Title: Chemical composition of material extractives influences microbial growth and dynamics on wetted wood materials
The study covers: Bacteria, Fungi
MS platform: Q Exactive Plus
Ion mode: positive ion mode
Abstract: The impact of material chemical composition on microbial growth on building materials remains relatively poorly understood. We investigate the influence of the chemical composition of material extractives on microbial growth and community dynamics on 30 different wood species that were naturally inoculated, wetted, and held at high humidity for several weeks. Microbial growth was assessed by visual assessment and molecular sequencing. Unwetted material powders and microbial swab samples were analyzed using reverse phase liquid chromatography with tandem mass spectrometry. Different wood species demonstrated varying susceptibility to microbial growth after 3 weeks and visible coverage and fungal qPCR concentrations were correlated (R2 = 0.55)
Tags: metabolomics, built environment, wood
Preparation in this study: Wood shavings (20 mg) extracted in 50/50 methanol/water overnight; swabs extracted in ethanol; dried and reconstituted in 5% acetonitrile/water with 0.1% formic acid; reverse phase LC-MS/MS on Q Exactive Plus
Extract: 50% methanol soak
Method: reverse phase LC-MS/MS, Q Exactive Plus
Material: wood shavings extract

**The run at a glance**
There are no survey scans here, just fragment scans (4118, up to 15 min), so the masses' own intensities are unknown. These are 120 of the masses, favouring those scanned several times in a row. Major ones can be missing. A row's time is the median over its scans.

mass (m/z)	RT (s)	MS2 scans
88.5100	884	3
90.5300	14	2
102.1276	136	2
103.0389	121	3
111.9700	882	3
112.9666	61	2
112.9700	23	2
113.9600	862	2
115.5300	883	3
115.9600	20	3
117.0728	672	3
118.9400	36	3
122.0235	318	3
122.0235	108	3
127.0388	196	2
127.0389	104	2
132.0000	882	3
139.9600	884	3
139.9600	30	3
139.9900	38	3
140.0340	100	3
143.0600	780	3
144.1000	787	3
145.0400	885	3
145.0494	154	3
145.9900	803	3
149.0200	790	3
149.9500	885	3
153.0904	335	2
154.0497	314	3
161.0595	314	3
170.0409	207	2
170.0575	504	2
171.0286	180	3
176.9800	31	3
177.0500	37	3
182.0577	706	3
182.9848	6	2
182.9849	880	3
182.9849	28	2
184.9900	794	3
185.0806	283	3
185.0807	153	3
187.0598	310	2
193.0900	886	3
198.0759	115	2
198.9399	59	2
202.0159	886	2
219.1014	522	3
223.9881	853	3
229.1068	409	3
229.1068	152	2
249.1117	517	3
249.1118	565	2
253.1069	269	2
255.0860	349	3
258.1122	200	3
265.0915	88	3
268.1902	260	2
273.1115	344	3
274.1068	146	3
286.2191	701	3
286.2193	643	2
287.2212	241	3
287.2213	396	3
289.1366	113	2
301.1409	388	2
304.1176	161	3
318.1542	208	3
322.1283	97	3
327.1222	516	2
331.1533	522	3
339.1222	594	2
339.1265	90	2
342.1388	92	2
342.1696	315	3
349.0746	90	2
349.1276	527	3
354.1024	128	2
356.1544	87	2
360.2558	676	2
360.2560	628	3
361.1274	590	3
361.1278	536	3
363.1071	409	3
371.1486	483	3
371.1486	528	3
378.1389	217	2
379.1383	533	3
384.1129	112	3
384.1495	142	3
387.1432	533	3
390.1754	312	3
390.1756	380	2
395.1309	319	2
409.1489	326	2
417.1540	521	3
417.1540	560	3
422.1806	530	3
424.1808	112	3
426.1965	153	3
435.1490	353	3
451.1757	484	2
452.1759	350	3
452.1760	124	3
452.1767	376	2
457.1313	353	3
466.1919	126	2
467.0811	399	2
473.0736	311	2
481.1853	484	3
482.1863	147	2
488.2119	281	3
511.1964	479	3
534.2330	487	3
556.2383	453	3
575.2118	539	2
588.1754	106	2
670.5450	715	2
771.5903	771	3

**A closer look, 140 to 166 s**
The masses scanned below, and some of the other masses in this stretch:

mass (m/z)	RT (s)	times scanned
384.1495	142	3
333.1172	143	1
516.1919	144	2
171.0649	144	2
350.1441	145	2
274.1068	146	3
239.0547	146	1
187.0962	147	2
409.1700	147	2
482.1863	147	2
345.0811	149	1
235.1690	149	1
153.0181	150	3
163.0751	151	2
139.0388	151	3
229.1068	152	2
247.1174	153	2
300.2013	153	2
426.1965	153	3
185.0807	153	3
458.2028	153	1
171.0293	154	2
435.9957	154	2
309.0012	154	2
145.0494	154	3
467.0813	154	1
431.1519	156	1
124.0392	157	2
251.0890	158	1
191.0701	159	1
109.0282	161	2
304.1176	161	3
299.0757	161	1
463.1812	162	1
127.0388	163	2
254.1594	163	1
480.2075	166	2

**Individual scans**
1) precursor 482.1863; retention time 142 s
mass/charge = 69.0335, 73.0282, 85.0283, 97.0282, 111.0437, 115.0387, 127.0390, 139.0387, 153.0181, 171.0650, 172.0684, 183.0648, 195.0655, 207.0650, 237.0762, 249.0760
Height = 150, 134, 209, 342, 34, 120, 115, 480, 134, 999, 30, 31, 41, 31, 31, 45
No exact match. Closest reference: Primeverin, COC(=O)c1ccc(OC)cc1OC1OC(COC2OCC(O)C(O)C2O)C(O)C(O)C1O ([M+NH4]+ 494.1868), shifted by -12.0000 (-C). So [M+NH4]+ of C19H28O13. The formula is firmer than the structure.
Annotated peaks:
183.0648 C9H11O4+
171.0650 C8H11O4+
139.0387 C7H7O3+
127.0390 C6H7O3+
115.0387 C5H7O3+
111.0437 C6H7O2+
97.0282 C5H5O2+
85.0283 C4H5O2+
73.0282 C3H5O2+

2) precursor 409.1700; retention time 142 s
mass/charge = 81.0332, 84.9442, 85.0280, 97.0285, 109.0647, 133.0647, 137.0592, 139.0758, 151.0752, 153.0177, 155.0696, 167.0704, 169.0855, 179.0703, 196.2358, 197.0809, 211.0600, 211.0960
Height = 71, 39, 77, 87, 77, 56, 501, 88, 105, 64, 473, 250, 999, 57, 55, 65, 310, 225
The ion is C17H29O11+.
Annotated peaks:
211.0960 C11H15O4+ (loss of C6H14O7)
211.0600 C10H11O5+
197.0809 C10H13O4+
179.0703 C10H11O3+
169.0855 C9H13O3+
167.0704 C9H11O3+
155.0696 C8H11O3+
153.0177 C7H5O4+
151.0752 C9H11O2+
139.0758 C8H11O2+
137.0592 C8H9O2+
133.0647 C9H9O+
109.0647 C7H9O+
97.0285 C5H5O2+
85.0280 C4H5O2+
81.0332 C5H5O+

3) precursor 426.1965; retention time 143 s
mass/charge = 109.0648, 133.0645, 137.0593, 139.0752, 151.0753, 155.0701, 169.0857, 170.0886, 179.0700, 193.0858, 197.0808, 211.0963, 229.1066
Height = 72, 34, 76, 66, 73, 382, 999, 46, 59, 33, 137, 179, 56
Ion C17H32NO11+, likely [M+NH4]+ of C17H28O11; structure open.
Annotated peaks:
229.1066 C11H17O5+ (loss of C6H15NO6)
211.0963 C11H15O4+
197.0808 C10H13O4+
179.0700 C10H11O3+
169.0857 C9H13O3+
155.0701 C8H11O3+
151.0753 C9H11O2+
139.0752 C8H11O2+
137.0593 C8H9O2+
109.0648 C7H9O+

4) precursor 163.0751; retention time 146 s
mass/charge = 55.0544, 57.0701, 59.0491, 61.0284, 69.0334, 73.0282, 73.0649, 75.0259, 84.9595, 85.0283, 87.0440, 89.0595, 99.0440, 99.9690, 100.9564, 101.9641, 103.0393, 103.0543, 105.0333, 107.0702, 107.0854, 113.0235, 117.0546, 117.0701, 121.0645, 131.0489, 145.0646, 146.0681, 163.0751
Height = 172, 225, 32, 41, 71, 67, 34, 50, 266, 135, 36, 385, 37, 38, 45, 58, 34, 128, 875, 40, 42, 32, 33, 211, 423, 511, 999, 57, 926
The ion is C10H11O2+.
Annotated peaks:
163.0751 C10H11O2+ (precursor)
145.0646 C10H9O+ (loss of H2O)
131.0489 C9H7O+ (loss of CH4O)
121.0645 C8H9O+ (loss of C2H2O)
117.0701 C9H9+ (loss of CH2O2)
107.0854 C8H11+ (loss of C2O2)
105.0333 C7H5O+ (loss of C3H6O)
103.0543 C8H7+ (loss of C2H4O2)
85.0283 C4H5O2+ (loss of C6H6)
73.0282 C3H5O2+ (loss of C7H6)
69.0334 C4H5O+ (loss of C6H6O)
61.0284 C2H5O2+ (loss of C8H6)
55.0544 C4H7+ (loss of C6H4O2)

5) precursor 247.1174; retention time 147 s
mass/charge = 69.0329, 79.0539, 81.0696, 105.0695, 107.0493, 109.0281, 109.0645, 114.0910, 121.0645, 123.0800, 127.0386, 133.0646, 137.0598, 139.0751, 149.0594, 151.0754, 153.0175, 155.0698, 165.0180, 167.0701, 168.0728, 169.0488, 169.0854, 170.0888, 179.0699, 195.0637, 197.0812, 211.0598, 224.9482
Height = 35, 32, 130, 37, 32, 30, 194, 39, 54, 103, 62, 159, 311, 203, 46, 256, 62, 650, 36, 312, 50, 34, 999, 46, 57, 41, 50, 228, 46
Ion C11H19O6+, likely [M+H]+ of C11H18O6; structure open.
Annotated peaks:
197.0812 C10H13O4+
179.0699 C10H11O3+
169.0854 C9H13O3+ (loss of C2H6O3)
167.0701 C9H11O3+
155.0698 C8H11O3+ (loss of C3H8O3)
151.0754 C9H11O2+
149.0594 C9H9O2+
139.0751 C8H11O2+ (loss of C3H8O4)
137.0598 C8H9O2+
133.0646 C9H9O+
127.0386 C6H7O3+ (loss of C5H12O3)
123.0800 C8H11O+ (loss of C3H8O5)
121.0645 C8H9O+
109.0645 C7H9O+ (loss of C4H10O5)
81.0696 C6H9+ (loss of C5H10O6)

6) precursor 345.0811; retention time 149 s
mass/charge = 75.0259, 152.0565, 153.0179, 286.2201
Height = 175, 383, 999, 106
Likely Theogallin, O=C(OC1CC(O)(C(=O)O)CC(O)C1O)c1cc(O)c(O)c(O)c1 or a close isomer (C14H16O10, [M+H]+).
Annotated peaks:
153.0179 C7H5O4+ (loss of C7H12O6)
Chance of each structure:
Theogallin, O=C(OC1CC(O)(C(=O)O)CC(O)C1O)c1cc(O)c(O)c(O)c1 as [M+H]+: 0.45
O=C(OC1(C(=O)O)CC(O)C(O)C(O)C1)c1cc(O)c(O)c(O)c1 as [M+H]+: 0.08
4-O-Galloylquinic acid, O=C(OC1C(O)CC(O)(C(=O)O)CC1O)c1cc(O)c(O)c(O)c1 as [M+H]+: 0.04
O=C(OCC1OC(O)(CO)C(O)C(O)C1O)c1cc(O)c(O)c(O)c1 as [M+H-H2O]+: 0.04
galloylquinic acid, O=C(c1cc(O)c(O)c(O)c1)C1C(O)C(O)C(O)CC1(O)C(=O)O as [M+H]+: 0.03
none of these: 0.36

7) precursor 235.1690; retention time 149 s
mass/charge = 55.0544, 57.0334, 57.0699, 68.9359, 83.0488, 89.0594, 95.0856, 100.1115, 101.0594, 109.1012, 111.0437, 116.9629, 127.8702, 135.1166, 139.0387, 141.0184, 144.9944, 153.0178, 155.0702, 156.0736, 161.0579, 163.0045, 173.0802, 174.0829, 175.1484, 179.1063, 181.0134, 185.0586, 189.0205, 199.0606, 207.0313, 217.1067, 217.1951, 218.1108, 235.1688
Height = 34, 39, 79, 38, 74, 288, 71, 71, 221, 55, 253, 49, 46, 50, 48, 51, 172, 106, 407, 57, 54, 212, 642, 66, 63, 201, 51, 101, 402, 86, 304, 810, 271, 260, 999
Tentative composition C15H23O2+. Much of the strong signal is not assigned to this ion.

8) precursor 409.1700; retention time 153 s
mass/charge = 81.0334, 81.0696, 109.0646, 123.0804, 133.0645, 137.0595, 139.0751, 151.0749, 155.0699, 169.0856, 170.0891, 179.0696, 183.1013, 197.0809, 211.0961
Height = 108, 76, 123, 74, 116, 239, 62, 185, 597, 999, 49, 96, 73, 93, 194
The ion is C17H29O11+.
Annotated peaks:
211.0961 C11H15O4+ (loss of C6H14O7)
197.0809 C10H13O4+
183.1013 C10H15O3+
179.0696 C10H11O3+
169.0856 C9H13O3+
155.0699 C8H11O3+
151.0749 C9H11O2+
139.0751 C8H11O2+
137.0595 C8H9O2+
133.0645 C9H9O+
123.0804 C8H11O+
109.0646 C7H9O+
81.0696 C6H9+
81.0334 C5H5O+

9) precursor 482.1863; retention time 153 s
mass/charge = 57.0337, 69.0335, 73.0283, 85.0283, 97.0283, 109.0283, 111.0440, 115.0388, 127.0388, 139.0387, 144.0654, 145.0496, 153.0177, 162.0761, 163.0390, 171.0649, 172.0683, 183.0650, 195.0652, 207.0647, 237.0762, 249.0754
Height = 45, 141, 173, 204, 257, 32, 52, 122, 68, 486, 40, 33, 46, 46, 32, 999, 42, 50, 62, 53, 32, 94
Ion C19H32NO13+, likely [M+NH4]+ of C19H28O13; structure open. Class: Organooxygen compounds.
Annotated peaks:
249.0754 C13H13O5+
207.0647 C11H11O4+
195.0652 C10H11O4+
183.0650 C9H11O4+
171.0649 C8H11O4+
162.0761 C6H12NO4+
153.0177 C7H5O4+
139.0387 C7H7O3+
127.0388 C6H7O3+
115.0388 C5H7O3+
111.0440 C6H7O2+
97.0283 C5H5O2+
85.0283 C4H5O2+
73.0283 C3H5O2+
69.0335 C4H5O+
57.0337 C3H5O+
Chance of each structure for C19H28O13 [M+NH4]+:
COc1cc(OC2OC(COC3OCC(O)C(O)C3O)C(O)C(O)C2O)cc(OC)c1O (in silico): 0.15
COc1cc(O)cc(OC)c1OC1OC(COC2OCC(O)C(O)C2O)C(O)C(O)C1O: 0.08
none of these: 0.77

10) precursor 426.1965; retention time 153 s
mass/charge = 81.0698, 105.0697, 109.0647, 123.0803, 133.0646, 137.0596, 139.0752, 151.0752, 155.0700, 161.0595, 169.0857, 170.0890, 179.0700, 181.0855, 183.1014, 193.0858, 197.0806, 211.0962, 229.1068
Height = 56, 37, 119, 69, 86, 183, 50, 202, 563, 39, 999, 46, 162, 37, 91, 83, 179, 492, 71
Ion C17H32NO11+, likely [M+NH4]+ of C17H28O11; structure open.
Annotated peaks:
229.1068 C11H17O5+ (loss of C6H15NO6)
211.0962 C11H15O4+
197.0806 C10H13O4+
193.0858 C11H13O3+
183.1014 C10H15O3+
179.0700 C10H11O3+
169.0857 C9H13O3+
155.0700 C8H11O3+
151.0752 C9H11O2+
139.0752 C8H11O2+
137.0596 C8H9O2+
133.0646 C9H9O+
123.0803 C8H11O+
109.0647 C7H9O+
81.0698 C6H9+

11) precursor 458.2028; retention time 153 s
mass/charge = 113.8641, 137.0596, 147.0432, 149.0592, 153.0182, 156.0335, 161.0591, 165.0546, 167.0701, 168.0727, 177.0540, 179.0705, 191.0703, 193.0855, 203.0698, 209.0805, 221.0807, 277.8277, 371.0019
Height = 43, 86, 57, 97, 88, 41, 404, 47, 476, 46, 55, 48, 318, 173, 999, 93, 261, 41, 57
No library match. Ranked ion formulas (unconfirmed): C21H32NO10+, score 0.27.

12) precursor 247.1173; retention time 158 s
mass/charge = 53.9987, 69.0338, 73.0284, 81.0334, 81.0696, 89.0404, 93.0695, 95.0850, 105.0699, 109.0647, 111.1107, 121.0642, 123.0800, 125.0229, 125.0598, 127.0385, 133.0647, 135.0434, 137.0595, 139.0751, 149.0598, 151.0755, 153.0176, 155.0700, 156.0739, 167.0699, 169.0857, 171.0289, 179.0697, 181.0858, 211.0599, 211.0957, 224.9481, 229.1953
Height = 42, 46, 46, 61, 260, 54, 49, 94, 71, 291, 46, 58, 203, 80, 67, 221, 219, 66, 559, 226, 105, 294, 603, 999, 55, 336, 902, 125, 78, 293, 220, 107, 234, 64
Ion C11H19O6+, likely [M+H]+ of C11H18O6; structure open.
Annotated peaks:
211.0957 C11H15O4+ (loss of 2 H2O)
181.0858 C10H13O3+
179.0697 C10H11O3+
169.0857 C9H13O3+ (loss of C2H6O3)
167.0699 C9H11O3+
155.0700 C8H11O3+ (loss of C3H8O3)
151.0755 C9H11O2+
149.0598 C9H9O2+
139.0751 C8H11O2+ (loss of C3H8O4)
137.0595 C8H9O2+
135.0434 C8H7O2+
133.0647 C9H9O+
127.0385 C6H7O3+ (loss of C5H12O3)
125.0598 C7H9O2+ (loss of C4H10O4)
125.0229 C6H5O3+
123.0800 C8H11O+ (loss of C3H8O5)
121.0642 C8H9O+
109.0647 C7H9O+ (loss of C4H10O5)
105.0699 C8H9+
95.0850 C7H11+ (loss of C4H8O6)
93.0695 C7H9+ (loss of C4H10O6)
81.0696 C6H9+ (loss of C5H10O6)
81.0334 C5H5O+ (loss of C6H14O5)
73.0284 C3H5O2+ (loss of C8H14O4)
69.0338 C4H5O+ (loss of C7H14O5)

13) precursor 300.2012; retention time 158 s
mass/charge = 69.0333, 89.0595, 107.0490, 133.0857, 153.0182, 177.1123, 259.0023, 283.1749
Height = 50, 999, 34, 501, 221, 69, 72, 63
Hexaethylene glycol, OCCOCCOCCOCCOCCOCCO; C12H26O7, [M+NH4]+. No standard was run. Class: Organooxygen compounds.
Annotated peaks:
283.1749 C12H27O7+ (loss of NH3)
133.0857 C6H13O3+ (piece *CCOCCOCCO)
89.0595 C4H9O2+ (piece *CCOCCO)
69.0333 C4H5O+
Chance of each structure for C12H26O7 [M+NH4]+:
Hexaethylene glycol, OCCOCCOCCOCCOCCOCCO: 0.91
none of these: 0.09

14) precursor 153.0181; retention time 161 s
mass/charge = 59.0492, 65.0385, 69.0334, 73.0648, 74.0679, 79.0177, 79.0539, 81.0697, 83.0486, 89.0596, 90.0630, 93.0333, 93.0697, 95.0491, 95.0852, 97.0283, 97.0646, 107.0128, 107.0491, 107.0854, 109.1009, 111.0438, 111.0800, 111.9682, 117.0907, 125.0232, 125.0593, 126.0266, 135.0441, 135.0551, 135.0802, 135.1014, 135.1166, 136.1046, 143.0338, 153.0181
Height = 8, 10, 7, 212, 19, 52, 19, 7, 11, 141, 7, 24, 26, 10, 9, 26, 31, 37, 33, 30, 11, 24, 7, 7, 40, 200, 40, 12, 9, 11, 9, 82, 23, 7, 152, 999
Tentative composition C7H5O4+.

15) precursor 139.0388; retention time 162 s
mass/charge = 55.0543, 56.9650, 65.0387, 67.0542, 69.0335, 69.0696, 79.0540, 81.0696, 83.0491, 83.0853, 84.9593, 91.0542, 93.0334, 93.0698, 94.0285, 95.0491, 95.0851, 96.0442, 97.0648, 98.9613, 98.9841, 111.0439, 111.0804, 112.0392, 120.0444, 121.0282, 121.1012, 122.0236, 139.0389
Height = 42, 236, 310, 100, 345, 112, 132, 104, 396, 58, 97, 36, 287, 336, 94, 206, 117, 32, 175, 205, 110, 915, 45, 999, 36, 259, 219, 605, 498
Ion C7H7O3+, likely [M+H]+ of C7H6O3; structure open.

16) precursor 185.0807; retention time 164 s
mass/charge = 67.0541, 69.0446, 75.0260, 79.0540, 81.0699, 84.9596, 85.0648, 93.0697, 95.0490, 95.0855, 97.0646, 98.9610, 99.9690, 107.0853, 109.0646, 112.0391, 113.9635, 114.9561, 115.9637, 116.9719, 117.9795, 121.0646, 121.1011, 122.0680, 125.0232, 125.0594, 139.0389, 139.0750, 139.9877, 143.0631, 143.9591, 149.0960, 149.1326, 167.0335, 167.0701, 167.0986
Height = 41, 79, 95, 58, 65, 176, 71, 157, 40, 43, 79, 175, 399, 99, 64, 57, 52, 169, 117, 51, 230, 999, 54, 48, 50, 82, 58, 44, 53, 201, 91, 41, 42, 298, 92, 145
Ion C9H13O4+, likely [M+H]+ of C9H12O4; structure open. Much of the strong signal is not assigned to this ion.

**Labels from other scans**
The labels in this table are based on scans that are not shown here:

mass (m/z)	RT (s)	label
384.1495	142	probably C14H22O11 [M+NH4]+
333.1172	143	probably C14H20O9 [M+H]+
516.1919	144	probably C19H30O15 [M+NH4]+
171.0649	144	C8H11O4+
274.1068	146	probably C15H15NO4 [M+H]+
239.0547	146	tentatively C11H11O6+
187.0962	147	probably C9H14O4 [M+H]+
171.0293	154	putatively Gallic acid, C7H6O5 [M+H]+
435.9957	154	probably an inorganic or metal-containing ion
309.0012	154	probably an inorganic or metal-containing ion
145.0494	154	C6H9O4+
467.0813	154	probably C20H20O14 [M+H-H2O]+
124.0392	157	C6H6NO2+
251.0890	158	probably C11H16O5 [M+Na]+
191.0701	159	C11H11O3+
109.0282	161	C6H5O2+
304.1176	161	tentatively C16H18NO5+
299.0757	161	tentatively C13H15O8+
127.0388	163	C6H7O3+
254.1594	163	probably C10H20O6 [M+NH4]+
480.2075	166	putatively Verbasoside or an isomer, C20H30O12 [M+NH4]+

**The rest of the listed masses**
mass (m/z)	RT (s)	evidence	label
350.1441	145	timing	probably [M+NH4]+ of the molecule that gives 333.1172 (C14H20O9)
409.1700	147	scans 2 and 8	C17H29O11+
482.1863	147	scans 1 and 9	probably C19H28O13 [M+NH4]+
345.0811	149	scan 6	likely Theogallin or an isomer, C14H16O10 [M+H]+
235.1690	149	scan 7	tentatively C15H23O2+ (the spectrum may be mixed)
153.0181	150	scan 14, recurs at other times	tentatively C7H5O4+ (perhaps background, or a peak's tail)
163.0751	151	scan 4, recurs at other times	C10H11O2+ (perhaps background, or a peak's tail)
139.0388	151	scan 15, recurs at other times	probably C7H6O3 [M+H]+ (perhaps background, or a peak's tail)
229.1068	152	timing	probably [M+H-H2O]+ of the molecule that gives 247.1174 (C11H18O6)
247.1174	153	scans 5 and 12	probably C11H18O6 [M+H]+
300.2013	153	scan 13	Hexaethylene glycol, C12H26O7 [M+NH4]+, usually a lab contaminant
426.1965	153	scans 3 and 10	probably C17H28O11 [M+NH4]+
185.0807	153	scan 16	probably C9H12O4 [M+H]+ (the spectrum may be mixed)
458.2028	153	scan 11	unlabelled
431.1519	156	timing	probably [M+Na]+ of the molecule that gives 426.1965 (C17H28O11)
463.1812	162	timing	probably [M+H]+ of the molecule that gives 480.2075 (putatively Verbasoside or an isomer)

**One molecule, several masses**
- At 143 s, 2 masses probably come from one molecule, C14H20O9: 333.1172 [M+H]+ and 350.1441 [M+NH4]+.
- At 153 s, 2 masses probably come from one molecule, C11H18O6: 247.1174 [M+H]+ and 229.1068 [M+H-H2O]+.
- At 153 s, 2 masses probably come from one molecule, C17H28O11: 426.1965 [M+NH4]+ and 431.1519 [M+Na]+.
- At 166 s, 2 masses probably come from one molecule, putatively Verbasoside or an isomer (C20H30O12): 480.2075 [M+NH4]+ and 463.1812 [M+H]+.